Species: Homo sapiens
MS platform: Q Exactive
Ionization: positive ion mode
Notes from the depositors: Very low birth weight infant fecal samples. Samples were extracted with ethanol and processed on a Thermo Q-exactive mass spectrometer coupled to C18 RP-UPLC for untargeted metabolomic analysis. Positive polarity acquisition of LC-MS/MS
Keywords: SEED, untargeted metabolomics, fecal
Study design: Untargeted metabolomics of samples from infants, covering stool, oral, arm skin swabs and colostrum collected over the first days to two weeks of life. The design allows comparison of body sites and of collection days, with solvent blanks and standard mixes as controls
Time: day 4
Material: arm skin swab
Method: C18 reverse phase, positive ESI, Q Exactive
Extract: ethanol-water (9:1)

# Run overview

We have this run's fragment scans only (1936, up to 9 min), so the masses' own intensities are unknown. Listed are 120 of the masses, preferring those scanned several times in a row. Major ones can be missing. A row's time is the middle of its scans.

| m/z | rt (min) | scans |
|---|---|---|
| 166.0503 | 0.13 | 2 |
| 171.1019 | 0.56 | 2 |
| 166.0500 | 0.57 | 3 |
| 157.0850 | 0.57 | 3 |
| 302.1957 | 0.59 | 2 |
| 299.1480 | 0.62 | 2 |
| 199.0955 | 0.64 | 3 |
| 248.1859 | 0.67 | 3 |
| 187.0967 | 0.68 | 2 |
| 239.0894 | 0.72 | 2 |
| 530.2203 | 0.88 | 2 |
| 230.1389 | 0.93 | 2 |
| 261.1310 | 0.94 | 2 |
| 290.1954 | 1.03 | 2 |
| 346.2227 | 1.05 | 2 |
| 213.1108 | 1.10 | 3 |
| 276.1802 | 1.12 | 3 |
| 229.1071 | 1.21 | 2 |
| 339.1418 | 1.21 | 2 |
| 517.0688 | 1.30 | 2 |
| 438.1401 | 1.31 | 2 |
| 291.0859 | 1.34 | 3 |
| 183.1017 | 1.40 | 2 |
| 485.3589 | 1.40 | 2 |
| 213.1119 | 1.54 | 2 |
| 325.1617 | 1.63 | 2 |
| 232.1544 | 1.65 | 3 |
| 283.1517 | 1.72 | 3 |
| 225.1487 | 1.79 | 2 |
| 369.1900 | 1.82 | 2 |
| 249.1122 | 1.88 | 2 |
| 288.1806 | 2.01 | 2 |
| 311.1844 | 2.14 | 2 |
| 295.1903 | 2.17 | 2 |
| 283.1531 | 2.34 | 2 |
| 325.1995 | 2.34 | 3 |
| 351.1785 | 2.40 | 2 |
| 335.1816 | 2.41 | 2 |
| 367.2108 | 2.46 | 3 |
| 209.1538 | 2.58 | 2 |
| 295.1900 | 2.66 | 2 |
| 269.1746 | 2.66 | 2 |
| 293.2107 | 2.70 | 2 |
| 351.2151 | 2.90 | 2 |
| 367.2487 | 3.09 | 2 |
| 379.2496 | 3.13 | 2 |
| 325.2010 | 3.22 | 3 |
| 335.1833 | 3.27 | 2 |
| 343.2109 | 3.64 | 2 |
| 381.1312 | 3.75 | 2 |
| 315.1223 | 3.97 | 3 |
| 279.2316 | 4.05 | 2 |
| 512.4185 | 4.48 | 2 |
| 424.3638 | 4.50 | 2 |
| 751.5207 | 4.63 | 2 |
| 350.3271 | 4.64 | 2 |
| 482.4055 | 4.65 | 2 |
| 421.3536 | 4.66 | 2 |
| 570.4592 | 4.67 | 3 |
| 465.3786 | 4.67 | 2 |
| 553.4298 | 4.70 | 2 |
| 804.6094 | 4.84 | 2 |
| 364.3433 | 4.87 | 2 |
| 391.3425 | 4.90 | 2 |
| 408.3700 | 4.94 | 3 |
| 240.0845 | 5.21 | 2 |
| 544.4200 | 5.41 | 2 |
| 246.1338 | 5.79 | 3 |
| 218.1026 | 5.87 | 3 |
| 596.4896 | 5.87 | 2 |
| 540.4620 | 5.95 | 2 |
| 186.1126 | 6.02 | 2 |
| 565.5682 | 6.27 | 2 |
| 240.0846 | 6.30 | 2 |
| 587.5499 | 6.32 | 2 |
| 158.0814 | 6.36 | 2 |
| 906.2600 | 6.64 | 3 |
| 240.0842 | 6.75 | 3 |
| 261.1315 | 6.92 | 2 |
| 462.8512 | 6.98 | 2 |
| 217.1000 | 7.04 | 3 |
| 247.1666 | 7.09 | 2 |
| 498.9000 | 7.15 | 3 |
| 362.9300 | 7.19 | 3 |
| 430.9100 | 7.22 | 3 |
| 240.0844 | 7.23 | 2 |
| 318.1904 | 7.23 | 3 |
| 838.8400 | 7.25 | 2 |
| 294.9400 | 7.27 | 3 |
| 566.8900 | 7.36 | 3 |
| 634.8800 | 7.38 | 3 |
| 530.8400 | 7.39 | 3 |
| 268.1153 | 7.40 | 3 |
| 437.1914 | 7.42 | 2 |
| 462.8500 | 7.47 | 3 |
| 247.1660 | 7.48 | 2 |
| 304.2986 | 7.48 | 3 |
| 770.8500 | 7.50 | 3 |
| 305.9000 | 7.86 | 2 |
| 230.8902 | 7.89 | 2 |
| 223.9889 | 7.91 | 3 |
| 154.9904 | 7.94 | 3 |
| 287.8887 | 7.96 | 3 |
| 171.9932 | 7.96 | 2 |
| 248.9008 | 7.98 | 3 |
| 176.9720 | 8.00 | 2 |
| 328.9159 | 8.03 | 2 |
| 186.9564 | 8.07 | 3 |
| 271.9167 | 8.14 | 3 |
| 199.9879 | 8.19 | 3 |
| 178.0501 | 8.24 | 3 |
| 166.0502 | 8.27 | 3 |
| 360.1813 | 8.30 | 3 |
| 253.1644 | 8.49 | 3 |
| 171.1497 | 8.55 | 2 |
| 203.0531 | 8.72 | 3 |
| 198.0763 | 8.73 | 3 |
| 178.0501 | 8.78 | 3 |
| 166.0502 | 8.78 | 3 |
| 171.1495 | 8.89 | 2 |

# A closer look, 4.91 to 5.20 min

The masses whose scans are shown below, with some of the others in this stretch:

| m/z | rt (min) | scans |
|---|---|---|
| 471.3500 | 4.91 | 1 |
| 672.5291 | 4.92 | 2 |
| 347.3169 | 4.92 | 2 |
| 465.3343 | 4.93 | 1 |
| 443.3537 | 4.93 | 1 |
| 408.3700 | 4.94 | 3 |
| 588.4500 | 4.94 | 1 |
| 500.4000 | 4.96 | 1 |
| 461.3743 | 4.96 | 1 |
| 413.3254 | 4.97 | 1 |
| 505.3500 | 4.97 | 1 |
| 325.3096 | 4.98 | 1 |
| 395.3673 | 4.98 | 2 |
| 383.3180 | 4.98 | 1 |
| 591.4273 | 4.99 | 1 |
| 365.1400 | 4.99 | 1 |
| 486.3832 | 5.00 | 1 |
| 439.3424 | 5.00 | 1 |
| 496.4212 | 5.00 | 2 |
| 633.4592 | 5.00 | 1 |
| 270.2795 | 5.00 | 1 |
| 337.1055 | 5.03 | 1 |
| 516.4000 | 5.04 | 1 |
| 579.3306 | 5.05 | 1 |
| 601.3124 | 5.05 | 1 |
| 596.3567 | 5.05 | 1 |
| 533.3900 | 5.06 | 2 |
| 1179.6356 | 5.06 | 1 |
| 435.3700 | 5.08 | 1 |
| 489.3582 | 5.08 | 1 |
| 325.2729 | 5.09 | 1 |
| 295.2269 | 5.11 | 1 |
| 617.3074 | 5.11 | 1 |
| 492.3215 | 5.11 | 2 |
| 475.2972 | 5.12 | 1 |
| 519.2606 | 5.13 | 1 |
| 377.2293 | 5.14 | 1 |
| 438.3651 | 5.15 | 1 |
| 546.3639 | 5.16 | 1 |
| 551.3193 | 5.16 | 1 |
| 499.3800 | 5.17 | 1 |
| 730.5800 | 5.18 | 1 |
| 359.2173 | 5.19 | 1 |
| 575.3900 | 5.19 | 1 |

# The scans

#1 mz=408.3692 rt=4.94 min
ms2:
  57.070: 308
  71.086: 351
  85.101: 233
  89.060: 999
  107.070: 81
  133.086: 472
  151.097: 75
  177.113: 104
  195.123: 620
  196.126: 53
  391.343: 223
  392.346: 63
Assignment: Tentatively 2-[2-[2-(2-tetradecoxyethoxy)ethoxy]ethoxy]ethanol, CCCCCCCCCCCCCCOCCOCCOCCOCCO or a related isomer (C22H46O5, [M+NH4]+). Class: Organooxygen compounds.
Annotated peaks: 57.070 C4H9+; 71.086 C5H11+; 85.101 C6H13+; 107.070 C4H11O3+; 151.097 C6H15O4+; 195.123 C8H19O5+; 391.343 C22H47O5+ (NH3 lost)

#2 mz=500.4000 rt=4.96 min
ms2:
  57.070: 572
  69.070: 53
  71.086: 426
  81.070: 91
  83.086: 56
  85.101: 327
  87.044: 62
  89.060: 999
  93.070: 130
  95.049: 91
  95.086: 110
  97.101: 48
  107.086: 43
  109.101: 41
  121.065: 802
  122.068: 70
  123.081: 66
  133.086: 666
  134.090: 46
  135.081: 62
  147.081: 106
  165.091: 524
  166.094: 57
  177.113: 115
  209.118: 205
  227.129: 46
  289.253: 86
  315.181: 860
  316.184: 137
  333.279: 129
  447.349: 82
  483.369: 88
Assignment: Fragments with one fitting formula: 135.081 C9H11O+, 133.086 C6H13O3+, 95.086 C7H11+, 93.070 C7H9+, 89.060 C4H9O2+, 87.044 C4H7O2+, 85.101 C6H13+, 83.086 C6H11+, 81.070 C6H9+, 71.086 C5H11+, 69.070 C5H9+, 57.070 C4H9+.

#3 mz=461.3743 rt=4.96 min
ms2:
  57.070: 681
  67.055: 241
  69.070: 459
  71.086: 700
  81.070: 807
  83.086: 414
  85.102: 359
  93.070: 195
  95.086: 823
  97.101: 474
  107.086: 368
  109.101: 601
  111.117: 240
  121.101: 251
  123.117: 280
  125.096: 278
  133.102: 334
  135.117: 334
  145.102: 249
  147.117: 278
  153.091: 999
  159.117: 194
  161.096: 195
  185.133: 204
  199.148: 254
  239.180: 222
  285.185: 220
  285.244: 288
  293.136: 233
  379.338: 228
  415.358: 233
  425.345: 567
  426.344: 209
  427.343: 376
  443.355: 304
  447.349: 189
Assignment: Candidate ion formulas, none certain: C28H49N2O3+ 0.61. The first would be C28H48N2O3 as [M+H]+. If C28H49N2O3+: peaks explained: 285.244 C17H33O3+, 239.180 C18H23+, 199.148 C15H19+, 185.133 C14H17+, 161.096 C11H13O+, 159.117 C12H15+, 153.091 C9H13O2+, 147.117 C11H15+, 145.102 C11H13+, 135.117 C10H15+, 133.102 C10H13+, 123.117 C9H15+, 111.117 C8H15+, 109.101 C8H13+, 107.086 C8H11+, 97.101 C7H13+, 95.086 C7H11+, 93.070 C7H9+, 85.102 C6H13+, 83.086 C6H11+, 81.070 C6H9+, 71.086 C5H11+, 69.070 C5H9+, 67.055 C5H7+, 57.070 C4H9+.

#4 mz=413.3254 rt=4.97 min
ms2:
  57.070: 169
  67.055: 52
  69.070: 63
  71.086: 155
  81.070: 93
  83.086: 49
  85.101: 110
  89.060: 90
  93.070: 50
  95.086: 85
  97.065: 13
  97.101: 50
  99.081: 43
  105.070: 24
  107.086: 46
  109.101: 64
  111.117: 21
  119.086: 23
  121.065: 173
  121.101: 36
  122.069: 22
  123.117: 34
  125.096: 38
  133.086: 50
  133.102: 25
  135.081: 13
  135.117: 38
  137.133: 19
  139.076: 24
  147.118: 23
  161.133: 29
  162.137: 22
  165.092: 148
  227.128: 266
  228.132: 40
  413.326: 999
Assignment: Elutes with scan 1, and together they fit one molecule, C22H46O5, as [M+NH4]+ there and [M+Na]+ here. Going by this scan only: Tentative composition C24H45O5+. This ion alone may not settle the call.
Annotated peaks: 57.070 C4H9+; 67.055 C5H7+; 69.070 C5H9+; 71.086 C5H11+; 81.070 C6H9+; 83.086 C6H11+; 85.101 C6H13+; 93.070 C7H9+; 95.086 C7H11+; 97.065 C6H9O+; 97.101 C7H13+; 99.081 C6H11O+; 105.070 C8H9+; 107.086 C8H11+; 109.101 C8H13+; 111.117 C8H15+; 119.086 C9H11+; 121.065 C8H9O+; 123.117 C9H15+; 133.102 C10H13+; 135.081 C9H11O+; 135.117 C10H15+; 137.133 C10H17+; 139.076 C8H11O2+; 147.118 C11H15+; 161.133 C12H17+; 165.092 C10H13O2+; 227.128 C12H19O4+; 413.326 precursor

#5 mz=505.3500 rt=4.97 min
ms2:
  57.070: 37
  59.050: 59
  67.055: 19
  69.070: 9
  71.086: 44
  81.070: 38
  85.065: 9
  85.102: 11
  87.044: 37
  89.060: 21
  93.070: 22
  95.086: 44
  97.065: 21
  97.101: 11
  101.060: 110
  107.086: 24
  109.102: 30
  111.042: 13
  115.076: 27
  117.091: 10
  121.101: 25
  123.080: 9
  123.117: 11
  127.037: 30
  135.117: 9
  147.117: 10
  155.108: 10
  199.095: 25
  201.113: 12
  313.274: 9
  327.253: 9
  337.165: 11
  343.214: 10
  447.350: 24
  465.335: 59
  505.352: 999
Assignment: Tentative composition C30H49O6+. A better scan would help confirm this.
Annotated peaks: 57.070 C4H9+; 59.050 C3H7O+; 67.055 C5H7+; 69.070 C5H9+; 71.086 C5H11+; 81.070 C6H9+; 85.065 C5H9O+; 85.102 C6H13+; 87.044 C4H7O2+; 93.070 C7H9+; 95.086 C7H11+; 97.065 C6H9O+; 97.101 C7H13+; 101.060 C5H9O2+; 107.086 C8H11+; 109.102 C8H13+; 115.076 C6H11O2+; 117.091 C6H13O2+; 123.117 C9H15+; 135.117 C10H15+; 147.117 C11H15+; 155.108 C9H15O2+; 201.113 C10H17O4+; 313.274 C19H37O3+; 327.253 C19H35O4+; 337.165 C18H25O6+; 447.350 C28H47O4+ (C2H2O2 lost); 505.352 precursor

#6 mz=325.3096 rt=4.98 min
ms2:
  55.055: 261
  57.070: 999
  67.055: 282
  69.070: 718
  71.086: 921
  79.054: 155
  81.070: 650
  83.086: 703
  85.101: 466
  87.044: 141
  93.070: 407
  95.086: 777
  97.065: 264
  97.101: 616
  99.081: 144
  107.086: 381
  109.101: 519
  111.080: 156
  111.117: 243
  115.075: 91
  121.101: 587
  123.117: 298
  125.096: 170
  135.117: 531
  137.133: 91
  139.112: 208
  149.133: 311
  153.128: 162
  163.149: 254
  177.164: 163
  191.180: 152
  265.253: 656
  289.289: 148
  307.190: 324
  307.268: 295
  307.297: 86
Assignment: Likely the lipid FA 21:1 (C21H40O2, [M+H]+).
Annotated peaks: 55.055 C4H7+; 57.070 C4H9+; 67.055 C5H7+; 69.070 C5H9+; 71.086 C5H11+; 79.054 C6H7+; 81.070 C6H9+; 83.086 C6H11+; 85.101 C6H13+; 87.044 C4H7O2+; 93.070 C7H9+; 95.086 C7H11+; 97.065 C6H9O+; 97.101 C7H13+; 99.081 C6H11O+; 107.086 C8H11+; 109.101 C8H13+; 111.080 C7H11O+; 111.117 C8H15+; 115.075 C6H11O2+; 123.117 C9H15+; 135.117 C10H15+; 137.133 C10H17+; 139.112 C9H15O+; 149.133 C11H17+; 153.128 C10H17O+; 163.149 C12H19+; 177.164 C13H21+; 265.253 C18H33O+ (C3H8O lost); 289.289 C21H37+ (2 H2O lost)

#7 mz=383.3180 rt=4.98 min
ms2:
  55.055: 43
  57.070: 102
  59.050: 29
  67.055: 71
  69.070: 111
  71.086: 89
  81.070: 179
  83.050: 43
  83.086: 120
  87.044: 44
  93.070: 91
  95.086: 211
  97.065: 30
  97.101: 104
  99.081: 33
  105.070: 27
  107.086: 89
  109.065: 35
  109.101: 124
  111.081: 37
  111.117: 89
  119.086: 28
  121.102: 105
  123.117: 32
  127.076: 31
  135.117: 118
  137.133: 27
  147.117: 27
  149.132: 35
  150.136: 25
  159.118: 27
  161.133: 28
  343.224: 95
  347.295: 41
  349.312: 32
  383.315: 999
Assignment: Tentative composition C23H43O4+.
Annotated peaks: 55.055 C4H7+; 57.070 C4H9+; 59.050 C3H7O+; 67.055 C5H7+; 69.070 C5H9+; 71.086 C5H11+; 81.070 C6H9+; 83.050 C5H7O+; 83.086 C6H11+; 87.044 C4H7O2+; 93.070 C7H9+; 95.086 C7H11+; 97.065 C6H9O+; 97.101 C7H13+; 99.081 C6H11O+; 105.070 C8H9+; 107.086 C8H11+; 109.065 C7H9O+; 109.101 C8H13+; 111.081 C7H11O+; 111.117 C8H15+; 119.086 C9H11+; 123.117 C9H15+; 127.076 C7H11O2+; 135.117 C10H15+; 137.133 C10H17+; 147.117 C11H15+; 149.132 C11H17+; 159.118 C12H15+; 161.133 C12H17+; 347.295 C23H39O2+ (2 H2O lost); 383.315 precursor

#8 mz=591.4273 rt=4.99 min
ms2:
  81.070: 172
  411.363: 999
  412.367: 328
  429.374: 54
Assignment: Tentatively CCC(CCC(C)C1CCC2C3C(=O)C=C4CC(OC5OC(CO)C(O)C(O)C5O)CCC4(C)C3CCC12C)C(C)C or a related isomer (C35H58O7, [M+H]+).
Annotated peaks: 81.070 C6H9+; 411.363 C29H47O+; 429.374 C29H49O2+

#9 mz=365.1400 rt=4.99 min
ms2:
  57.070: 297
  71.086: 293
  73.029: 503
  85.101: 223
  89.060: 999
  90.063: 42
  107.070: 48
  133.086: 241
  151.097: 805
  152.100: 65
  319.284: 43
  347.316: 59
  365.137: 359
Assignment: Candidate ion formulas, none certain: C22H21O5+ 0.28. Fragments with one fitting formula: 133.086 C6H13O3+, 89.060 C4H9O2+, 85.101 C6H13+, 73.029 C3H5O2+, 71.086 C5H11+, 57.070 C4H9+.

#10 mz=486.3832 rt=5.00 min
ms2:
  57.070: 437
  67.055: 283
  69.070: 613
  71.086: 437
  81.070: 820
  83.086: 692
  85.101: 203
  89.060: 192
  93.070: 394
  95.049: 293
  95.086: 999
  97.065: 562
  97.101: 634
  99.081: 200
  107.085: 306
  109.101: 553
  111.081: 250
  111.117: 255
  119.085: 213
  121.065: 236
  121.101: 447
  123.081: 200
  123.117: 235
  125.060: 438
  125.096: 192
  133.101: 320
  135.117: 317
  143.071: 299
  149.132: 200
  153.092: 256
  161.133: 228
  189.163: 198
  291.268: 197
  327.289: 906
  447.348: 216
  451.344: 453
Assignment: Fragments with one fitting formula: 161.133 C12H17+, 149.132 C11H17+, 135.117 C10H15+, 133.101 C10H13+, 123.117 C9H15+, 121.065 C8H9O+, 119.085 C9H11+, 111.117 C8H15+, 109.101 C8H13+, 107.085 C8H11+, 97.101 C7H13+, 97.065 C6H9O+, 95.086 C7H11+, 93.070 C7H9+, 89.060 C4H9O2+, 85.101 C6H13+, 83.086 C6H11+, 81.070 C6H9+, 71.086 C5H11+, 69.070 C5H9+, 67.055 C5H7+, 57.070 C4H9+.

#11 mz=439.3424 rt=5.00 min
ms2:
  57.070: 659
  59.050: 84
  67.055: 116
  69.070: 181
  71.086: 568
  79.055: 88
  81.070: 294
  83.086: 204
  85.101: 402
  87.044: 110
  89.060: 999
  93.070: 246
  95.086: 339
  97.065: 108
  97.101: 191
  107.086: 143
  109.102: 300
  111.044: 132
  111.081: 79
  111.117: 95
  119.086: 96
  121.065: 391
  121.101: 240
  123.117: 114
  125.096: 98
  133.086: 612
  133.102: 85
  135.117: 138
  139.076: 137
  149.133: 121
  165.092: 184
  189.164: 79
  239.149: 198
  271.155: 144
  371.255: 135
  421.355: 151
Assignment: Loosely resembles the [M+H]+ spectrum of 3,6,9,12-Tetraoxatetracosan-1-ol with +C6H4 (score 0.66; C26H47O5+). Fragments with one fitting formula: 149.133 C11H17+, 135.117 C10H15+, 133.102 C10H13+, 133.086 C6H13O3+, 123.117 C9H15+, 121.065 C8H9O+, 119.086 C9H11+, 111.117 C8H15+, 111.081 C7H11O+, 109.102 C8H13+, 107.086 C8H11+, 97.101 C7H13+, 95.086 C7H11+, 93.070 C7H9+, 89.060 C4H9O2+, 87.044 C4H7O2+, 85.101 C6H13+, 83.086 C6H11+, 81.070 C6H9+, 79.055 C6H7+, 71.086 C5H11+, 69.070 C5H9+, 67.055 C5H7+, 59.050 C3H7O+, 57.070 C4H9+.

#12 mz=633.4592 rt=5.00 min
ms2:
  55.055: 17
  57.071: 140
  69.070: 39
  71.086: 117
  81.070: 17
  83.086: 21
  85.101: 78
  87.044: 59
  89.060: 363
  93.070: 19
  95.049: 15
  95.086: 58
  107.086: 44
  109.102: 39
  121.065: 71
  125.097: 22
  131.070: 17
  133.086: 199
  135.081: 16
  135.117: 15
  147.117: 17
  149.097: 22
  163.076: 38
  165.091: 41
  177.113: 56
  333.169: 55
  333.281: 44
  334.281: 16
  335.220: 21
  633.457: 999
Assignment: Ion C32H66NaO10+, likely [M+Na]+ of C32H66O10; structure open. This ion alone may not settle the call.
Annotated peaks: 55.055 C4H7+; 57.071 C4H9+; 69.070 C5H9+; 71.086 C5H11+; 81.070 C6H9+; 83.086 C6H11+; 85.101 C6H13+; 87.044 C4H7O2+; 89.060 C4H9O2+; 93.070 C7H9+; 95.049 C6H7O+; 95.086 C7H11+; 107.086 C8H11+; 109.102 C8H13+; 121.065 C8H9O+; 131.070 C6H11O3+; 133.086 C6H13O3+; 135.081 C9H11O+; 135.117 C10H15+; 147.117 C11H15+; 149.097 C10H13O+; 163.076 C10H11O2+; 165.091 C10H13O2+; 177.113 C8H17O4+; 333.281 C22H37O2+; 633.457 precursor

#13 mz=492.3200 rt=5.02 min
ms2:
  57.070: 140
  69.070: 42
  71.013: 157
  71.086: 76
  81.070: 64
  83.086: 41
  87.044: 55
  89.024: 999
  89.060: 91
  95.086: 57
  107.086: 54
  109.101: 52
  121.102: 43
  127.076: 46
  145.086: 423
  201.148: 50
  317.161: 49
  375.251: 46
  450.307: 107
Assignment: Tentative composition C24H46NO9+. A better scan would help confirm this.
Annotated peaks: 57.070 C4H9+; 69.070 C5H9+; 71.013 C3H3O2+; 71.086 C5H11+; 81.070 C6H9+; 83.086 C6H11+; 87.044 C4H7O2+; 89.024 C3H5O3+; 89.060 C4H9O2+; 95.086 C7H11+; 107.086 C8H11+; 109.101 C8H13+; 127.076 C7H11O2+; 145.086 C7H13O3+; 201.148 C11H21O3+; 317.161 C15H25O7+; 375.251 C23H35O4+; 450.307 C22H44NO8+ (C2H2O lost)

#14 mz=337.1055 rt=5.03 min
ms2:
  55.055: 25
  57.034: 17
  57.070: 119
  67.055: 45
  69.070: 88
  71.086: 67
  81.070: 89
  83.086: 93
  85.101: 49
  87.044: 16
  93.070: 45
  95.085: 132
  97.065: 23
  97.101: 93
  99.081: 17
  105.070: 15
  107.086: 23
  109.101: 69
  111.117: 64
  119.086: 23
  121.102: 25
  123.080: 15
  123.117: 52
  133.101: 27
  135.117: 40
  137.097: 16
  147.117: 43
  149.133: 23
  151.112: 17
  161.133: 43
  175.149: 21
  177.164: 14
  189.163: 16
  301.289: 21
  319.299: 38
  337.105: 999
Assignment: Ion C18H18NaO5+, likely [M+Na]+ of C18H18O5; structure open.
Annotated peaks: 55.055 C4H7+; 57.034 C3H5O+; 57.070 C4H9+; 67.055 C5H7+; 69.070 C5H9+; 71.086 C5H11+; 81.070 C6H9+; 83.086 C6H11+; 85.101 C6H13+; 87.044 C4H7O2+; 93.070 C7H9+; 95.085 C7H11+; 97.065 C6H9O+; 97.101 C7H13+; 99.081 C6H11O+; 105.070 C8H9+; 107.086 C8H11+; 109.101 C8H13+; 119.086 C9H11+; 133.101 C10H13+; 135.117 C10H15+; 137.097 C9H13O+; 147.117 C11H15+; 151.112 C10H15O+; 337.105 precursor

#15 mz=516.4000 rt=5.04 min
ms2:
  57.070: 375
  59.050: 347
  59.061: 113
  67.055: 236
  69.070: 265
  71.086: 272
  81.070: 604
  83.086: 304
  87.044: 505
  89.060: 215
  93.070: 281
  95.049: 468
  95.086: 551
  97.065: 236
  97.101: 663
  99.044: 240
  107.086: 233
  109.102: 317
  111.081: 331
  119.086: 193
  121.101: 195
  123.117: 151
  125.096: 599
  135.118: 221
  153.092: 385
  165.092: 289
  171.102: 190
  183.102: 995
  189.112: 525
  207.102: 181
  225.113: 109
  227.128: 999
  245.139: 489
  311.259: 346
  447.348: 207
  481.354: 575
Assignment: Candidate ion formulas, none certain: C27H54N3O6+ 0.22. Fragments with one fitting formula: 135.118 C10H15+, 123.117 C9H15+, 119.086 C9H11+, 109.102 C8H13+, 107.086 C8H11+, 99.044 C5H7O2+, 97.101 C7H13+, 97.065 C6H9O+, 95.086 C7H11+, 95.049 C6H7O+, 93.070 C7H9+, 89.060 C4H9O2+, 87.044 C4H7O2+, 83.086 C6H11+, 81.070 C6H9+, 71.086 C5H11+, 69.070 C5H9+, 67.055 C5H7+, 59.061 C2H7N2+, 59.050 C3H7O+, 57.070 C4H9+.

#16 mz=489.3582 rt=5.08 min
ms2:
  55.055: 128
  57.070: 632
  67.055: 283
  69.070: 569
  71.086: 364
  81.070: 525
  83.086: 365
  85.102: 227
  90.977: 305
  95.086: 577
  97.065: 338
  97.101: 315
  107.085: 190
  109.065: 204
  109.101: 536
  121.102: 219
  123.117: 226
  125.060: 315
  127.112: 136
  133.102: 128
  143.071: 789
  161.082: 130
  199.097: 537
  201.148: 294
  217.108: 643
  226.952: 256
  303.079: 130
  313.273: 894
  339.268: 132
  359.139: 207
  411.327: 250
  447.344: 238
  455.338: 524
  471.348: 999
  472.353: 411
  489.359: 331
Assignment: Tentative composition C30H49O5+.
Annotated peaks: 55.055 C4H7+; 57.070 C4H9+; 67.055 C5H7+; 69.070 C5H9+; 71.086 C5H11+; 81.070 C6H9+; 83.086 C6H11+; 85.102 C6H13+; 95.086 C7H11+; 97.065 C6H9O+; 97.101 C7H13+; 107.085 C8H11+; 109.065 C7H9O+; 109.101 C8H13+; 123.117 C9H15+; 125.060 C7H9O2+; 127.112 C8H15O+; 133.102 C10H13+; 143.071 C7H11O3+; 161.082 C7H13O4+; 199.097 C10H15O4+; 201.148 C11H21O3+; 217.108 C10H17O5+; 313.273 C19H37O3+; 339.268 C24H35O+; 411.327 C28H43O2+ (C2H6O3 lost); 471.348 C30H47O4+ (H2O lost); 489.359 precursor

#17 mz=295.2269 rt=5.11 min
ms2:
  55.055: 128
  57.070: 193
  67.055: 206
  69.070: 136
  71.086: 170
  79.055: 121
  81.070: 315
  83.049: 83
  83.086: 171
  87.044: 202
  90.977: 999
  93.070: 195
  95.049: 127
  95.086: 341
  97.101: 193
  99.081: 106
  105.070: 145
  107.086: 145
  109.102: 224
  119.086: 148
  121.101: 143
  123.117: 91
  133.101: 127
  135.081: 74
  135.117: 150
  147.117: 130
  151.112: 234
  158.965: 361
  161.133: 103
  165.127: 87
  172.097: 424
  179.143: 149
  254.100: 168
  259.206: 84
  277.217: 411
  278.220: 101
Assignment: Ion C18H31O3+, likely [M+H]+ of C18H30O3; structure open.
Annotated peaks: 55.055 C4H7+; 57.070 C4H9+; 67.055 C5H7+; 69.070 C5H9+; 71.086 C5H11+; 79.055 C6H7+; 81.070 C6H9+; 83.049 C5H7O+; 83.086 C6H11+; 87.044 C4H7O2+; 93.070 C7H9+; 95.049 C6H7O+; 95.086 C7H11+; 97.101 C7H13+; 99.081 C6H11O+; 105.070 C8H9+; 107.086 C8H11+; 109.102 C8H13+; 119.086 C9H11+; 123.117 C9H15+; 133.101 C10H13+; 135.081 C9H11O+; 135.117 C10H15+; 147.117 C11H15+; 151.112 C10H15O+; 161.133 C12H17+; 165.127 C11H17O+; 179.143 C12H19O+; 259.206 C18H27O+ (2 H2O lost); 277.217 C18H29O2+ (H2O lost)

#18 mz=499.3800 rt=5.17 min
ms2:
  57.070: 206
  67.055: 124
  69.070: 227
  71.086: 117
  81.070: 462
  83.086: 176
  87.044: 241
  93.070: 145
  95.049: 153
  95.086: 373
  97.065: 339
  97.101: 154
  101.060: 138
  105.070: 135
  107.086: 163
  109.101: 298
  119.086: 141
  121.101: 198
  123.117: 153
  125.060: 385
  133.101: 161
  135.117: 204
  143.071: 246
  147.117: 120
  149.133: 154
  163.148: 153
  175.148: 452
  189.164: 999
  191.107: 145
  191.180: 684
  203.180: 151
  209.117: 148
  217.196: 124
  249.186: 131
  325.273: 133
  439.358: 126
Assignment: Level 3: related to the [M+H-H2O]+ ion of Katonic acid methyl ester, COC(=O)C1(C)CCC2(C)CCC3(C)C(=CCC4C5(C)CCC(O)C(C)(C)C5CCC43C)C2C1, with +CH2O2 (+46.0055 Da). Ion formula C32H51O4+. The link is tentative.
Annotated peaks: 57.070 C4H9+; 67.055 C5H7+; 69.070 C5H9+; 81.070 C6H9+; 83.086 C6H11+; 93.070 C7H9+; 95.086 C7H11+; 97.101 C7H13+; 101.060 C5H9O2+; 105.070 C8H9+; 107.086 C8H11+; 109.101 C8H13+; 119.086 C9H11+; 123.117 C9H15+; 125.060 C7H9O2+; 133.101 C10H13+; 135.117 C10H15+; 147.117 C11H15+; 149.133 C11H17+; 163.148 C12H19+; 175.148 C13H19+; 189.164 C14H21+; 191.107 C12H15O2+; 191.180 C14H23+; 203.180 C15H23+; 217.196 C16H25+; 249.186 C16H25O2+; 439.358 C30H47O2+ (C2H4O2 lost)

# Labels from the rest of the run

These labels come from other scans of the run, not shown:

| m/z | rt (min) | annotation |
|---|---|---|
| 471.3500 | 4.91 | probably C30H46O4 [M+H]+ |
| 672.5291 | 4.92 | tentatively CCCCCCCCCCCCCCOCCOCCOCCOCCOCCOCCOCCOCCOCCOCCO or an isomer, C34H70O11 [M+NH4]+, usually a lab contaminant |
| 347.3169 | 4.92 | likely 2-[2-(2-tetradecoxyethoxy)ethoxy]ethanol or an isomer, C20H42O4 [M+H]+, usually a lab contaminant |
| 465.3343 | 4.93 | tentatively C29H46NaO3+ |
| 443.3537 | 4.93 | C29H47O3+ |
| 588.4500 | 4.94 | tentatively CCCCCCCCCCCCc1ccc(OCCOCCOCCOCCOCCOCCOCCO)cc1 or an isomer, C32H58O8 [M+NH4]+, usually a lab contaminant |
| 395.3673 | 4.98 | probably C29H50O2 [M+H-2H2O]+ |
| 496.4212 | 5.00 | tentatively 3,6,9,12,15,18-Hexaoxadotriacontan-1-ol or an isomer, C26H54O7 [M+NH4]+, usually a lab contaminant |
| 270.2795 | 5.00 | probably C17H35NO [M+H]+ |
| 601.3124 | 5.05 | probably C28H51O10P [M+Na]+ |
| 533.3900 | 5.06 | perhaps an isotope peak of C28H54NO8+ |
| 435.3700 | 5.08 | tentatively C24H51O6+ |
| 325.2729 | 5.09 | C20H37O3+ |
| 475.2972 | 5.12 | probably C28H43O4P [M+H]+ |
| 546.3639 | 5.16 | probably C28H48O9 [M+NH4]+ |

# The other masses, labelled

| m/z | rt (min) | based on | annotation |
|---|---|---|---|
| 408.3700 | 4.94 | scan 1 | tentatively 2-[2-[2-(2-tetradecoxyethoxy)ethoxy]ethoxy]ethanol or an isomer, C22H46O5 [M+NH4]+, usually a lab contaminant |
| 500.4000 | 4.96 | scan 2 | no label |
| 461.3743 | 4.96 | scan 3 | no label |
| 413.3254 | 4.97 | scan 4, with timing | tentatively C24H45O5+, though it may just be [M+Na]+ of the molecule that gives 408.3700 (C22H46O5), usually a lab contaminant |
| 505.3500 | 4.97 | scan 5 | tentatively C30H49O6+ |
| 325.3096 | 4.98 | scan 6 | likely FA 21:1, C21H40O2 [M+H]+ |
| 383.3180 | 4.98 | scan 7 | tentatively C23H43O4+ |
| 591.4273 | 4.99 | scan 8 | tentatively CCC(CCC(C)C1CCC2C3C(=O)C=C4CC(OC5OC(CO)C(O)C(O)C5O)CCC4(C)C3CCC12C)C(C)C or an isomer, C35H58O7 [M+H]+ |
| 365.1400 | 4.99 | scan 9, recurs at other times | no label (perhaps background, or a peak's tail) |
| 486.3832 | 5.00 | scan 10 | no label |
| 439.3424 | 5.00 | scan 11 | no label |
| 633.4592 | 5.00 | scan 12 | probably C32H66O10 [M+Na]+ |
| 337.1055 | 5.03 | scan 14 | probably C18H18O5 [M+Na]+ |
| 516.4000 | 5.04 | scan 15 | no label |
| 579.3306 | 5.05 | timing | probably [M+H]+ of the molecule that gives 601.3124 (C28H51O10P) |
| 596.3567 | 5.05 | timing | probably [M+NH4]+ of the molecule that gives 601.3124 (C28H51O10P) |
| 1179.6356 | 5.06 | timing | probably [2M+Na]+ of the molecule that gives 601.3124 (C28H51O10P) |
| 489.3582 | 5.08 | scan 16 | tentatively C30H49O5+ |
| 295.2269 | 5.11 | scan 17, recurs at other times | probably C18H30O3 [M+H]+ (perhaps background, or a peak's tail) |
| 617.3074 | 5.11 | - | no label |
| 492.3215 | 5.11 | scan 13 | tentatively C24H46NO9+ |
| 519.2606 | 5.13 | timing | probably [M+2Na-H]+ of the molecule that gives 475.2972 (C28H43O4P) |
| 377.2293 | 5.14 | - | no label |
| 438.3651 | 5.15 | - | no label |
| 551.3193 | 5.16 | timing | probably [M+Na]+ of the molecule that gives 546.3639 (C28H48O9) |
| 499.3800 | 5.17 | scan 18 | C32H51O4+ |
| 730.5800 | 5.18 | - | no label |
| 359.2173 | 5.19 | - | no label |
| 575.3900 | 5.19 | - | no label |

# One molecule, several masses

- At 5.05 min, 4 masses probably come from one molecule, C28H51O10P: 601.3124 [M+Na]+, 579.3306 [M+H]+, 596.3567 [M+NH4]+ and 1179.6356 [2M+Na]+.
- At 5.12 min, 2 masses probably come from one molecule, C28H43O4P: 475.2972 [M+H]+ and 519.2606 [M+2Na-H]+.
- At 5.16 min, 2 masses probably come from one molecule, C28H48O9: 546.3639 [M+NH4]+ and 551.3193 [M+Na]+.